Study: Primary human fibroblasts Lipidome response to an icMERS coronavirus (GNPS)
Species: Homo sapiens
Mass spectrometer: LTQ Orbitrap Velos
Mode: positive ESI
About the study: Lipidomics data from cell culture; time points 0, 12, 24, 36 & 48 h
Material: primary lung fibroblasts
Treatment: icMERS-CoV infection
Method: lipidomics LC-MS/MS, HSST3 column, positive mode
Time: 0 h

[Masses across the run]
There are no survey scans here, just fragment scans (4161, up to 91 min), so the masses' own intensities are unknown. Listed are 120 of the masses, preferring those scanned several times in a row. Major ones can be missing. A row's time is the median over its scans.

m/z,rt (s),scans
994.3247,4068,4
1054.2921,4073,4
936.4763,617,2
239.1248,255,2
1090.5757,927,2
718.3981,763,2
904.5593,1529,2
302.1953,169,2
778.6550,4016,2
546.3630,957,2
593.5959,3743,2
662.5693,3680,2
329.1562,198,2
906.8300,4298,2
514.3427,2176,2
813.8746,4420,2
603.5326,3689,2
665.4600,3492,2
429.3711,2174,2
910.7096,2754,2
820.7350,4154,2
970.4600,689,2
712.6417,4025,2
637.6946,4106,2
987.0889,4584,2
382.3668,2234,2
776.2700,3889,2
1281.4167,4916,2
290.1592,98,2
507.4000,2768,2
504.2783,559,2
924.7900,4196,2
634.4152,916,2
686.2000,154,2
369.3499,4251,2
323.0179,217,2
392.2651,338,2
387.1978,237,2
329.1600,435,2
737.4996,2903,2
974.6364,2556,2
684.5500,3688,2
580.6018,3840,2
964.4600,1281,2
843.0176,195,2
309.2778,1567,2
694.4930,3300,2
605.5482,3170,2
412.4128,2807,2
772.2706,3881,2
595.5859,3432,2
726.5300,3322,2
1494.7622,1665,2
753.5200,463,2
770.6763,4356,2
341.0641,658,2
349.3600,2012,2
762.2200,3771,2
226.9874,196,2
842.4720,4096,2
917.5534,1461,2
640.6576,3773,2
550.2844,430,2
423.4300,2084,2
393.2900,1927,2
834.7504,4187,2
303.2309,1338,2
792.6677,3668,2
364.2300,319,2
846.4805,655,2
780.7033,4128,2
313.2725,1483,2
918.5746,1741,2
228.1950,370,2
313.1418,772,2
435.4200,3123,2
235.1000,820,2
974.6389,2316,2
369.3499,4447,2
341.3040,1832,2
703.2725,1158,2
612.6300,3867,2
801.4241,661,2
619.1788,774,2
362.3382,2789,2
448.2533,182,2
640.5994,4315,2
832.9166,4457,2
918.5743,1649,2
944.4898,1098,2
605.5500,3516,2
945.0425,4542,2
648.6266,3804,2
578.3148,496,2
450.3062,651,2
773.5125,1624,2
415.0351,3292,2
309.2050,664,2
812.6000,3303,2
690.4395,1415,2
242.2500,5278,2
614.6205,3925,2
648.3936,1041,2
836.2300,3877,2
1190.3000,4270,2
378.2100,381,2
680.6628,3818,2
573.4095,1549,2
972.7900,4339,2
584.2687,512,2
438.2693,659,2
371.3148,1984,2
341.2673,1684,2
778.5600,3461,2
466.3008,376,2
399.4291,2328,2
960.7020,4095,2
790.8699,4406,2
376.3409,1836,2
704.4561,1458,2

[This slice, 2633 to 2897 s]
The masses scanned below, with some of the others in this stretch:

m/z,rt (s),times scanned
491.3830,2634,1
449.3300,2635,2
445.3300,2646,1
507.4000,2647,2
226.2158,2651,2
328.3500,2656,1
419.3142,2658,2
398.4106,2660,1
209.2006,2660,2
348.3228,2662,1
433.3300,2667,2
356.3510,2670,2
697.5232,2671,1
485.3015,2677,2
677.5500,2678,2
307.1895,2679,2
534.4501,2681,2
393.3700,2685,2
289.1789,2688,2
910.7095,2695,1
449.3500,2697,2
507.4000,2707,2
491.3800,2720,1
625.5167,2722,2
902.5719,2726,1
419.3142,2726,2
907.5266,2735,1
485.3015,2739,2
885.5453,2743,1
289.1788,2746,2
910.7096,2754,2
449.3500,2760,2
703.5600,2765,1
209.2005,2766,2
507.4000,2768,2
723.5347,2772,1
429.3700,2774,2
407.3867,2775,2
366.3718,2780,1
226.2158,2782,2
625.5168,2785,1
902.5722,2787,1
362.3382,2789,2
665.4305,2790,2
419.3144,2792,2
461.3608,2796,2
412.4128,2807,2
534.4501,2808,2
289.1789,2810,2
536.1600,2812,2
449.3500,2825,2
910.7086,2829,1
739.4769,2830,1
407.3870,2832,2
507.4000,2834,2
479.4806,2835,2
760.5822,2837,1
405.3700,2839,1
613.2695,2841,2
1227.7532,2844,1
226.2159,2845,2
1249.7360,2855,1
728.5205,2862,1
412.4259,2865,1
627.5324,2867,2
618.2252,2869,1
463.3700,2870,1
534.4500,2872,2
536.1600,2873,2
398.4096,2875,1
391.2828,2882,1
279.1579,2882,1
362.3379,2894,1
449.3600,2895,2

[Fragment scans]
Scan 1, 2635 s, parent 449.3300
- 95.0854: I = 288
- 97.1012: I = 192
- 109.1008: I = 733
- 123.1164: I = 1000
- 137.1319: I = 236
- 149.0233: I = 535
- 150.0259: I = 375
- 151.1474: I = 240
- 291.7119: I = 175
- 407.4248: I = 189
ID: Small ions: 151.1474 C11H19+, 137.1319 C10H17+, 123.1164 C9H15+, 109.1008 C8H13+, 97.1012 C7H13+, 95.0854 C7H11+.

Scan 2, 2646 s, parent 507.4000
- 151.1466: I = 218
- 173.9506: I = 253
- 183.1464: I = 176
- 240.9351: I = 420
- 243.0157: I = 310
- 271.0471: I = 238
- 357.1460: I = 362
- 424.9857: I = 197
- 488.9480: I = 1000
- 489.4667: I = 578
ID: Unknown.

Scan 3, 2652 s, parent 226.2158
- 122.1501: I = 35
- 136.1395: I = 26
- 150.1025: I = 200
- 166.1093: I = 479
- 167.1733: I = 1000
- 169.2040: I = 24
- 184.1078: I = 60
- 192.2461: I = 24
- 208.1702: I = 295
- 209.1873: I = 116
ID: Best ion formula, uncertain: C14H28NO+. A better scan would help confirm this. Much of the strong signal is not assigned to this ion.

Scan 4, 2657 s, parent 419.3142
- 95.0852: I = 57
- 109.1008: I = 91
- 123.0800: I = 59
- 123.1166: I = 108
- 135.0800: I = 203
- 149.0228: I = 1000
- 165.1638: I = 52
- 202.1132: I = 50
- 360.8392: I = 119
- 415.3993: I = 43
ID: Ion C26H43O4+, likely [M+H]+ of C26H42O4; structure open. Estimated probability 0.83. Class: Benzene and substituted derivatives.
Peak formulas, by exact mass: 165.1638 = C12H21+ | 149.0228 = C8H5O3+ | 135.0800 = C9H11O+ | 123.1166 = C9H15+ | 123.0800 = C8H11O+ | 109.1008 = C8H13+ | 95.0852 = C7H11+

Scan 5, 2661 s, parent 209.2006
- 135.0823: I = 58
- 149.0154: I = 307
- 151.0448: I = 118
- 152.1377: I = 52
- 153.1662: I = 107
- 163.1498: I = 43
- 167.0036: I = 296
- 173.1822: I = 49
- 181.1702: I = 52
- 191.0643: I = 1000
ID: Ion formula C13H25N2+; adduct and structure open. A better scan would help confirm this. Much of the strong signal is not assigned to this ion.

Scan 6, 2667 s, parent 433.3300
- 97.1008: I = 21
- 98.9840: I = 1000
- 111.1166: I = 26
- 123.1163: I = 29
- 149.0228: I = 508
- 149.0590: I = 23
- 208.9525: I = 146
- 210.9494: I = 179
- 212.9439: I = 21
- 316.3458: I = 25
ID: Best ion formula, uncertain: C27H45O4+. Much of the strong signal is not assigned to this ion.

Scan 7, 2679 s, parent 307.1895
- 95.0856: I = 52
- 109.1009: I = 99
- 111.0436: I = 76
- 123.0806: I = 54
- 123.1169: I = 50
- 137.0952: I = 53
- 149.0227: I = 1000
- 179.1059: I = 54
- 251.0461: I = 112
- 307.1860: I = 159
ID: Ion C18H27O4+, likely [M+H]+ of C18H26O4; structure open. Estimated probability 0.94. Class: Benzene and substituted derivatives.
Peak formulas, by exact mass: 307.1860 = C18H27O4+ precursor | 179.1059 = C11H15O2+ | 149.0227 = C8H5O3+ | 137.0952 = C9H13O+ | 123.1169 = C9H15+ | 123.0806 = C8H11O+ | 111.0436 = C6H7O2+ | 109.1009 = C8H13+ | 95.0856 = C7H11+

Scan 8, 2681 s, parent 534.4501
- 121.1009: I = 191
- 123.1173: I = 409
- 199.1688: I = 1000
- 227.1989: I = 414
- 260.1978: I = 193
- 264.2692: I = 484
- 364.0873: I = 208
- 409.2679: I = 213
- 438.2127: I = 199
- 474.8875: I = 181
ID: Best ion formula, uncertain: C33H60NO4+. Estimated probability 0.74.
Peak formulas, by exact mass: 264.2692 = C18H34N+ | 227.1989 = C14H27O2+ | 199.1688 = C12H23O2+ | 123.1173 = C9H15+ | 121.1009 = C9H13+

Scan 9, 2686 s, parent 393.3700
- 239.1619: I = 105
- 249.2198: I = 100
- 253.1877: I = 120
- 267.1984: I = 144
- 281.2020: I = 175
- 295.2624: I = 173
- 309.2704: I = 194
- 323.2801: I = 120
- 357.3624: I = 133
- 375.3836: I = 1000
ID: Best ion formula, uncertain: C26H49O2+. A better scan would help confirm this. Much of the strong signal is not assigned to this ion.

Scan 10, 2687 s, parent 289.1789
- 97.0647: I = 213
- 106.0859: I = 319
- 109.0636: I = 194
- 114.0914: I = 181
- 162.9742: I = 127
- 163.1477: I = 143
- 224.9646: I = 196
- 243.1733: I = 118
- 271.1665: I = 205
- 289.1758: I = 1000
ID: Best ion formula, uncertain: C18H25O3+.

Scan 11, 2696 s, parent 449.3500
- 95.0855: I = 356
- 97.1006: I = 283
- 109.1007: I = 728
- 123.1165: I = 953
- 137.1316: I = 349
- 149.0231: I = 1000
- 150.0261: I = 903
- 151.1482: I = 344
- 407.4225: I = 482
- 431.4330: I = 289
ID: Small ions: 151.1482 C11H19+, 137.1316 C10H17+, 123.1165 C9H15+, 109.1007 C8H13+, 97.1006 C7H13+, 95.0855 C7H11+.

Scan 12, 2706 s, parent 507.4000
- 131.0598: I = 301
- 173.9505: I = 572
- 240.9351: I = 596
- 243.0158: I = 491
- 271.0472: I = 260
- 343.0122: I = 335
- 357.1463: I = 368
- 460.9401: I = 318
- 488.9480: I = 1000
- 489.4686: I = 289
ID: Small ions: 131.0598 C8H7N2+.

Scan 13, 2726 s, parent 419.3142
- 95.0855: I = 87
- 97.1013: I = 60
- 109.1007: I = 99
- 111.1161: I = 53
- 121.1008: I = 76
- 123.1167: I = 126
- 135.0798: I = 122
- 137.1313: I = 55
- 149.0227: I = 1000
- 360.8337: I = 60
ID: Ion C26H43O4+, likely [M+H]+ of C26H42O4; structure open. Estimated probability 0.84. Class: Benzene and substituted derivatives.
Peak formulas, by exact mass: 149.0227 = C8H5O3+ | 137.1313 = C10H17+ | 135.0798 = C9H11O+ | 123.1167 = C9H15+ | 121.1008 = C9H13+ | 111.1161 = C8H15+ | 109.1007 = C8H13+ | 97.1013 = C7H13+ | 95.0855 = C7H11+

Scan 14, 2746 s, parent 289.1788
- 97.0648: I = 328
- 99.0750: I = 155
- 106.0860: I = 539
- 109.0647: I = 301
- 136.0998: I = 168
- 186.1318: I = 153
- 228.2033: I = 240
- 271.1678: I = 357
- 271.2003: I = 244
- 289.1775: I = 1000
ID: Best ion formula, uncertain: C18H25O3+.

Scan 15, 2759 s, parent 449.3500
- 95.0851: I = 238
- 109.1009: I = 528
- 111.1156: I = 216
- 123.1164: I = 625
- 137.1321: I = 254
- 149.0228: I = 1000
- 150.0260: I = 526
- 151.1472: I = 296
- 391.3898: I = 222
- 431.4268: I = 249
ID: Small ions: 151.1472 C11H19+, 137.1321 C10H17+, 123.1164 C9H15+, 111.1156 C8H15+, 109.1009 C8H13+, 95.0851 C7H11+.

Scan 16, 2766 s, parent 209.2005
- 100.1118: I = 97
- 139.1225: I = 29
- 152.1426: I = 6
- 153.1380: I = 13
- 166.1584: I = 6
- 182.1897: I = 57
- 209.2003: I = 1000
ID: Ion C13H25N2+, likely [M+H]+ of C13H24N2; structure open. Estimated probability 0.82.
Peak formulas, by exact mass: 209.2003 = C13H25N2+ precursor | 182.1897 = C12H24N+ | 166.1584 = C11H20N+ | 153.1380 = C9H17N2+ | 152.1426 = C10H18N+ | 139.1225 = C8H15N2+ | 100.1118 = C6H14N+

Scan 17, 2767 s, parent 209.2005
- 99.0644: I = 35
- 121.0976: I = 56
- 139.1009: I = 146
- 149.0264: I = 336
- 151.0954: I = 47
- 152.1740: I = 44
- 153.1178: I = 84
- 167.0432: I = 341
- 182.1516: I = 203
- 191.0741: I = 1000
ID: Ion formula C13H25N2+; adduct and structure open. A better scan would help confirm this. Much of the strong signal is not assigned to this ion.

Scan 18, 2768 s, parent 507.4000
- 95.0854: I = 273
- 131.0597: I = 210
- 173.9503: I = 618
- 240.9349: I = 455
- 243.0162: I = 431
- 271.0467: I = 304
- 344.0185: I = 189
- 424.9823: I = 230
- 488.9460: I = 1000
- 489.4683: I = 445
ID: Small ions: 131.0597 C8H7N2+, 95.0854 C7H11+.

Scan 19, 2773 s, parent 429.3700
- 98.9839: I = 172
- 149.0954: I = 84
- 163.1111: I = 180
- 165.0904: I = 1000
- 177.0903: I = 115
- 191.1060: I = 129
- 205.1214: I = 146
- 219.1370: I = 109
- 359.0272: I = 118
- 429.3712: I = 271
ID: Ion formula C29H49O2+; adduct and structure open. Estimated probability 0.99. Class: Prenol lipids.
Peak formulas, by exact mass: 429.3712 = C29H49O2+ precursor | 219.1370 = C14H19O2+ | 205.1214 = C13H17O2+ | 191.1060 = C12H15O2+ | 177.0903 = C11H13O2+ | 165.0904 = C10H13O2+ | 163.1111 = C11H15O+ | 149.0954 = C10H13O+
Chance of each structure: Cc1c(C)c2c(c(C)c1O)C=CC(C)(CCCC(C)CCCC(C)CCCC(C)C)O2 as [M+H]+ (12%) | Tocopherylquinone, CC1=C(C)C(=O)C(CCC(C)(O)CCCC(C)CCCC(C)CCCC(C)C)=C(C)C1=O as [M+H-H2O]+ (9%) | Cc1c(C)c2c(c(C)c1O)CCC(C)(CCCC(C)CCCC(C)CCCC(C)(C)O)O2 as [M+H-H2O]+ (4%) | 13-hydroxy-alpha-tocopherol, Cc1c(C)c2c(c(C)c1O)CCC(C)(CCCC(C)CCCC(C)CCCC(C)CO)O2 as [M+H-H2O]+ (3%) | something else (72%)

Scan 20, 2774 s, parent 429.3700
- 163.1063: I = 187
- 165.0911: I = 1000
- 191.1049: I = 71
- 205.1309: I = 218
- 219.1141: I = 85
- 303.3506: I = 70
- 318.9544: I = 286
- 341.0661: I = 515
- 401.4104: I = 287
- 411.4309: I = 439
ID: Ion formula C27H50NaO2+; adduct and structure open. This ion alone may not settle the call. Much of the strong signal is not assigned to this ion.

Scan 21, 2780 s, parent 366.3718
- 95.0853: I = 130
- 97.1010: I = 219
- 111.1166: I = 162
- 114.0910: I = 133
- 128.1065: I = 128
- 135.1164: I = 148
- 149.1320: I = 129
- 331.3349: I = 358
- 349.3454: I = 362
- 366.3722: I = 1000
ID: Ion C24H48NO+, likely [M+H]+ of C24H47NO; structure open. Estimated probability 0.98. Class: Fatty Acyls.
Peak formulas, by exact mass: 366.3722 = C24H48NO+ precursor | 349.3454 = C24H45O+ | 331.3349 = C24H43+ | 149.1320 = C11H17+ | 135.1164 = C10H15+ | 128.1065 = C7H14NO+ | 114.0910 = C6H12NO+ | 111.1166 = C8H15+ | 97.1010 = C7H13+ | 95.0853 = C7H11+

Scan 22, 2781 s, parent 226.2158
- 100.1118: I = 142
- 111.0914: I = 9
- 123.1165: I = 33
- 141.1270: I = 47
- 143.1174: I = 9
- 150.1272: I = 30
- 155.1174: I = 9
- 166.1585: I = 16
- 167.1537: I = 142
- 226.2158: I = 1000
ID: Best ion formula, uncertain: C14H28NO+. This spectrum alone may not be enough to confirm it. Estimated probability 0.84.
Peak formulas, by exact mass: 226.2158 = C14H28NO+ precursor | 166.1585 = C11H20N+ | 141.1270 = C9H17O+ | 123.1165 = C9H15+ | 100.1118 = C6H14N+

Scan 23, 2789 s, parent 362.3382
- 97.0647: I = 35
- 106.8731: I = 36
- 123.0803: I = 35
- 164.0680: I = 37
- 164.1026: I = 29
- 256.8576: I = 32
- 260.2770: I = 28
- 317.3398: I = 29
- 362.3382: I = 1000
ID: Best ion formula, uncertain: C24H44NO+. A better scan would help confirm this.

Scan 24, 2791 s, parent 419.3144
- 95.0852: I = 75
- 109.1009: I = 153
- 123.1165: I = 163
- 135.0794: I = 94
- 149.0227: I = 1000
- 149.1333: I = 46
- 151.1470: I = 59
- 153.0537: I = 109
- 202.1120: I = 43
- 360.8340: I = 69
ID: Ion C26H43O4+, likely [M+H]+ of C26H42O4; structure open. Estimated probability 0.85. Class: Benzene and substituted derivatives.
Peak formulas, by exact mass: 153.0537 = C8H9O3+ | 151.1470 = C11H19+ | 149.0227 = C8H5O3+ | 135.0794 = C9H11O+ | 123.1165 = C9H15+ | 109.1009 = C8H13+ | 95.0852 = C7H11+

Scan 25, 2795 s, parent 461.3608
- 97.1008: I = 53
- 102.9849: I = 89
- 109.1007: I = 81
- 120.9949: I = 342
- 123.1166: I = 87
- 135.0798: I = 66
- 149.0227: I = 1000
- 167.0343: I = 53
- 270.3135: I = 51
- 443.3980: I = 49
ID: Ion C29H49O4+, likely [M+H]+ of C29H48O4; structure open. Estimated probability 0.88. Class: Benzene and substituted derivatives. A better scan would help confirm this.
Peak formulas, by exact mass: 167.0343 = C8H7O4+ | 149.0227 = C8H5O3+ | 135.0798 = C9H11O+ | 123.1166 = C9H15+ | 109.1007 = C8H13+ | 97.1008 = C7H13+
Chance of each structure for C29H48O4 [M+H]+: 1-O-decyl 2-O-undecyl benzene-1,2-dicarboxylate, CCCCCCCCCCCOC(=O)c1ccccc1C(=O)OCCCCCCCCCC (20%) | CCCCCCCCCCCCCCOC(=O)c1ccccc1C(=O)OC(C(C)C)C(C)C (3%) | 2-O-heptan-2-yl 1-O-tetradecyl benzene-1,2-dicarboxylate, CCCCCCCCCCCCCCOC(=O)c1ccccc1C(=O)OC(C)CCCCC (3%) | something else (74%)

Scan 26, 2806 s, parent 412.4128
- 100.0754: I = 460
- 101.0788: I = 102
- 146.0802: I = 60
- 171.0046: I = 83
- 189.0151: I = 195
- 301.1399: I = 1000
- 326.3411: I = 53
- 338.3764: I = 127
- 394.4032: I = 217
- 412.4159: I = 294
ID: Best ion formula, uncertain: C26H54NO2+. A better scan would help confirm this.

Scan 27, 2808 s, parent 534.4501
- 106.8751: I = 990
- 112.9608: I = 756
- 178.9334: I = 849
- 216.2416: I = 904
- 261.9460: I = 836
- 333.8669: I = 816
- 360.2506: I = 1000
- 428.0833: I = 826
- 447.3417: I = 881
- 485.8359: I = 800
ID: Best ion formula, uncertain: C33H60NO4+. A better scan would help confirm this.

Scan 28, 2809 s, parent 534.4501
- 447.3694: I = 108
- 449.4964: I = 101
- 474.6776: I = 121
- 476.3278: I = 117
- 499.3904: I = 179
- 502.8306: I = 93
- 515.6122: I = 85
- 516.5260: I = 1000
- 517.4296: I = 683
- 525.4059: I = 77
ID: Best ion formula, uncertain: C33H60NO4+. A better scan would help confirm this.

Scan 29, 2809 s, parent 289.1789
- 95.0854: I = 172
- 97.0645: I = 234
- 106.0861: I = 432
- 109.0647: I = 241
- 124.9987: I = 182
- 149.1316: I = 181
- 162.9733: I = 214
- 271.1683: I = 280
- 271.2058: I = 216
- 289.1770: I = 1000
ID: Ion C18H25O3+, likely [M+H]+ of C18H24O3; structure open.

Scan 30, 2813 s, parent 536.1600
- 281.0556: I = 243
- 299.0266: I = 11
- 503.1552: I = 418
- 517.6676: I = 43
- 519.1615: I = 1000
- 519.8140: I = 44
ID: Reads as siloxane background ion. A better scan would help confirm this. Estimated probability 0.93.

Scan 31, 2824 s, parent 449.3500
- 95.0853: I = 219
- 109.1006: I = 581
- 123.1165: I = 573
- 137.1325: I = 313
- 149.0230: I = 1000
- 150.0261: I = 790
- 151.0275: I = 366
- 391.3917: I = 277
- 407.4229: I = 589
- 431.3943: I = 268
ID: Small ions: 137.1325 C10H17+, 123.1165 C9H15+, 109.1006 C8H13+, 95.0853 C7H11+.

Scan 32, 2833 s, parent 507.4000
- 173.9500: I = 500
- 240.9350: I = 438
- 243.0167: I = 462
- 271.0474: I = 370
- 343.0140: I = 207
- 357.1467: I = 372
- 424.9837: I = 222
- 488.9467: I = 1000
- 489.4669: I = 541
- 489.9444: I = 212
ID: Not annotated.

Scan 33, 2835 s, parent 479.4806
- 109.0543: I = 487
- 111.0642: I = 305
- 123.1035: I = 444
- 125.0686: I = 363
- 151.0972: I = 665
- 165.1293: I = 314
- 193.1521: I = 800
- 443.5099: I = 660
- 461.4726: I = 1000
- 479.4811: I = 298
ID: Tentatively the lipid FA 32:1 (C32H62O2, [M+H]+). Much of the strong signal is not assigned to this ion.

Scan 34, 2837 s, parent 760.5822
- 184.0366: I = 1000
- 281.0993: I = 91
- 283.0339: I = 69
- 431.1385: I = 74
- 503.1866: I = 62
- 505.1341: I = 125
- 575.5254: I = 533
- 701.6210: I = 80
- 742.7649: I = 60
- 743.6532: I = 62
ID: Ion formula C42H83NO8P+; adduct and structure open. Estimated probability 0.98. Class: Glycerophospholipids.
Peak formulas, by exact mass: 184.0366 = C4H11NO5P+

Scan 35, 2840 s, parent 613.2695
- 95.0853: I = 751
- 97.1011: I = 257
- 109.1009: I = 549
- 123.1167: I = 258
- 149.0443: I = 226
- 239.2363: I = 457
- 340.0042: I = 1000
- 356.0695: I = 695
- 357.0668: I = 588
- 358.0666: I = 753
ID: Small ions: 123.1167 C9H15+, 109.1009 C8H13+, 97.1011 C7H13+, 95.0853 C7H11+.

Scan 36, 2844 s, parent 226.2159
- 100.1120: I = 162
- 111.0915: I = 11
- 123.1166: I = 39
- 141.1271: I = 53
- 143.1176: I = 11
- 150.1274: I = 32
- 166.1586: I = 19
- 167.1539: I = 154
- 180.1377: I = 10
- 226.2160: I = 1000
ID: Best ion formula, uncertain: C14H28NO+. This spectrum alone may not be enough to confirm it. Estimated probability 0.84.
Peak formulas, by exact mass: 226.2160 = C14H28NO+ precursor | 166.1586 = C11H20N+ | 141.1271 = C9H17O+ | 123.1166 = C9H15+ | 100.1120 = C6H14N+

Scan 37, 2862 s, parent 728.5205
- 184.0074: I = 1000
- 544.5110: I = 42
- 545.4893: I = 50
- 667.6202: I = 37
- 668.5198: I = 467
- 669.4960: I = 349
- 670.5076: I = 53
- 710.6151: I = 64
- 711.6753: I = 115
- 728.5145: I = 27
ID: Best ion formula, uncertain: C40H75NO8P+. A better scan would help confirm this.

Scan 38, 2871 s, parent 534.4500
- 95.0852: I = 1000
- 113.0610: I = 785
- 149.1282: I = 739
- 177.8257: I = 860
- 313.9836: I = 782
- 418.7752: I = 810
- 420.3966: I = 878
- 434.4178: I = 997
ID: Best ion formula, uncertain: C33H60NO4+.

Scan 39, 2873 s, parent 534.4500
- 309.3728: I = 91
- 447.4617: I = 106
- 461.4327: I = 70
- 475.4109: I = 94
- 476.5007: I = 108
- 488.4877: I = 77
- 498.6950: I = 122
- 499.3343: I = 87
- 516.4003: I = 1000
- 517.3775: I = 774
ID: Best ion formula, uncertain: C33H60NO4+.

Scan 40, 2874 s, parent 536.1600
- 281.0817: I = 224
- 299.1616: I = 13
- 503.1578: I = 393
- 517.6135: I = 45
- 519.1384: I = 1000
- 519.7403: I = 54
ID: Reads as siloxane background ion. A better scan would help confirm this. Estimated probability 0.93.

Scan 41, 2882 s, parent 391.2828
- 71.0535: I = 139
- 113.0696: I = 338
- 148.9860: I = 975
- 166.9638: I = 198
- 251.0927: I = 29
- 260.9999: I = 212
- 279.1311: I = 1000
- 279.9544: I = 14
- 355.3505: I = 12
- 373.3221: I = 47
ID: Best ion formula, uncertain: C24H39O4+. A better scan would help confirm this. Much of the strong signal is not assigned to this ion.

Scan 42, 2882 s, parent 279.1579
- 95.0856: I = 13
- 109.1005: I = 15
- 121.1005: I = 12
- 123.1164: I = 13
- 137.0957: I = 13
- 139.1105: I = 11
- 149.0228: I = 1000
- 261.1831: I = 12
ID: [M+H]+ of C16H22O4; a weak lead is Dibutyl phthalate, CCCCOC(=O)c1ccccc1C(=O)OCCCC or something close to it. Estimated probability 0.52. Class: Benzene and substituted derivatives.
Peak formulas, by exact mass: 149.0228 = C8H5O3+

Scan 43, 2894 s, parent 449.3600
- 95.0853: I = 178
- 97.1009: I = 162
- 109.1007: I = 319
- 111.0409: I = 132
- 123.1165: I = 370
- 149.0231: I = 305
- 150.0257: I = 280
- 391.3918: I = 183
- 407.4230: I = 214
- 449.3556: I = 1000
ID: Small ions: 123.1165 C9H15+, 109.1007 C8H13+, 97.1009 C7H13+, 95.0853 C7H11+.

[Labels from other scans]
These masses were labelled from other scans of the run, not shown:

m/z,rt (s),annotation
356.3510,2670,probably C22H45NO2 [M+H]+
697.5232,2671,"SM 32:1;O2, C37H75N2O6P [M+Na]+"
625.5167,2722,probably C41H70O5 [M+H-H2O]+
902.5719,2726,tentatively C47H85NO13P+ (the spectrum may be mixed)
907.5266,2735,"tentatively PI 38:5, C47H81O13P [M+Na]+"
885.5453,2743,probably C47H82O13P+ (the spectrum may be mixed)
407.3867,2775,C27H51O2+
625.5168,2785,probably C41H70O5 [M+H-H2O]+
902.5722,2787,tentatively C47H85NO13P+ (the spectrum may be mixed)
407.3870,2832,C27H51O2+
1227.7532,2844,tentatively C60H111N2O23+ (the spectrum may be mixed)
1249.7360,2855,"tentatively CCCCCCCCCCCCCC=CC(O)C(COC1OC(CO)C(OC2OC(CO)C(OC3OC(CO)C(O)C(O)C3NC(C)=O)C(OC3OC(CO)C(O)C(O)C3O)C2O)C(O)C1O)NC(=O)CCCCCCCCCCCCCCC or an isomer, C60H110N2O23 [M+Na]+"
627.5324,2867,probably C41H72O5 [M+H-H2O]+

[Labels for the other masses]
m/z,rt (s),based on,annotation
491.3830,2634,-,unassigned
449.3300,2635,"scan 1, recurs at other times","unassigned (perhaps background, or a peak's tail)"
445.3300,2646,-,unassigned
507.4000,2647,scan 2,unassigned
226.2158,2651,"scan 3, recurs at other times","tentatively C14H28NO+ (the spectrum may be mixed) (perhaps background, or a peak's tail)"
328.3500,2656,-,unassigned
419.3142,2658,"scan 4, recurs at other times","probably C26H42O4 [M+H]+ (perhaps background, or a peak's tail)"
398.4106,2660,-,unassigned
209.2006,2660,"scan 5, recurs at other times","probably C13H25N2+ (the spectrum may be mixed) (perhaps background, or a peak's tail)"
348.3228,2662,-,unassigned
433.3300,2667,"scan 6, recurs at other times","tentatively C27H45O4+ (the spectrum may be mixed) (perhaps background, or a peak's tail)"
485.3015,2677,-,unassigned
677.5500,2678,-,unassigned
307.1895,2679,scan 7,probably C18H26O4 [M+H]+
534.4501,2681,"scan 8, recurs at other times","tentatively C33H60NO4+ (perhaps background, or a peak's tail)"
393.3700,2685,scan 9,tentatively C26H49O2+ (the spectrum may be mixed)
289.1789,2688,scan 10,tentatively C18H25O3+
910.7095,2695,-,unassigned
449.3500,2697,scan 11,unassigned
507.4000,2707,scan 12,unassigned
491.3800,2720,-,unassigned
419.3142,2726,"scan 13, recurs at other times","probably C26H42O4 [M+H]+ (perhaps background, or a peak's tail)"
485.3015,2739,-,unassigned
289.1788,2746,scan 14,tentatively C18H25O3+
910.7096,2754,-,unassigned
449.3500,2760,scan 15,unassigned
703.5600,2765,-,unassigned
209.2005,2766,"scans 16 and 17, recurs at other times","probably C13H24N2 [M+H]+ (perhaps background, or a peak's tail)"
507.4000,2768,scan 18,unassigned
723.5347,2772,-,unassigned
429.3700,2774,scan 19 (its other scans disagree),C29H49O2+
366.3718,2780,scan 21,probably C24H47NO [M+H]+
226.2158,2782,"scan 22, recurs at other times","tentatively C14H28NO+ (perhaps background, or a peak's tail)"
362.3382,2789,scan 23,tentatively C24H44NO+
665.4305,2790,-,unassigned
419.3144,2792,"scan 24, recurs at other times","probably C26H42O4 [M+H]+ (perhaps background, or a peak's tail)"
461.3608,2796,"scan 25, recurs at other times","probably C29H48O4 [M+H]+ (perhaps background, or a peak's tail)"
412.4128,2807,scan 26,tentatively C26H54NO2+
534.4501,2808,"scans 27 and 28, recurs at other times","tentatively C33H60NO4+ (perhaps background, or a peak's tail)"
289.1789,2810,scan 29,probably C18H24O3 [M+H]+
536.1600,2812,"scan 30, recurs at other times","probably a siloxane background ion (perhaps background, or a peak's tail)"
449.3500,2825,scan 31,unassigned
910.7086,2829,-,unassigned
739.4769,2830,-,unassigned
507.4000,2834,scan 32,unassigned
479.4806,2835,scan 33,"tentatively FA 32:1, C32H62O2 [M+H]+ (the spectrum may be mixed)"
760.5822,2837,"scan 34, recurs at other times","C42H83NO8P+ (perhaps background, or a peak's tail)"
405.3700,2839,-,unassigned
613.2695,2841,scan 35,unassigned
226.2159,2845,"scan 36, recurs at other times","tentatively C14H28NO+ (perhaps background, or a peak's tail)"
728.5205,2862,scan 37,tentatively C40H75NO8P+
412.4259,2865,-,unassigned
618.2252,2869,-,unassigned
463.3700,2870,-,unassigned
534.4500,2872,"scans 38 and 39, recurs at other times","tentatively C33H60NO4+ (perhaps background, or a peak's tail)"
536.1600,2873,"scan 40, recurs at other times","probably a siloxane background ion (perhaps background, or a peak's tail)"
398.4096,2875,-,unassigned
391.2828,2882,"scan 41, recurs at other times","tentatively C24H39O4+ (the spectrum may be mixed) (perhaps background, or a peak's tail)"
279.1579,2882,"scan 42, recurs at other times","tentatively Dibutyl phthalate or an isomer, C16H22O4 [M+H]+, usually a lab contaminant (perhaps background, or a peak's tail)"
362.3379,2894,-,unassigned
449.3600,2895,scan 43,unassigned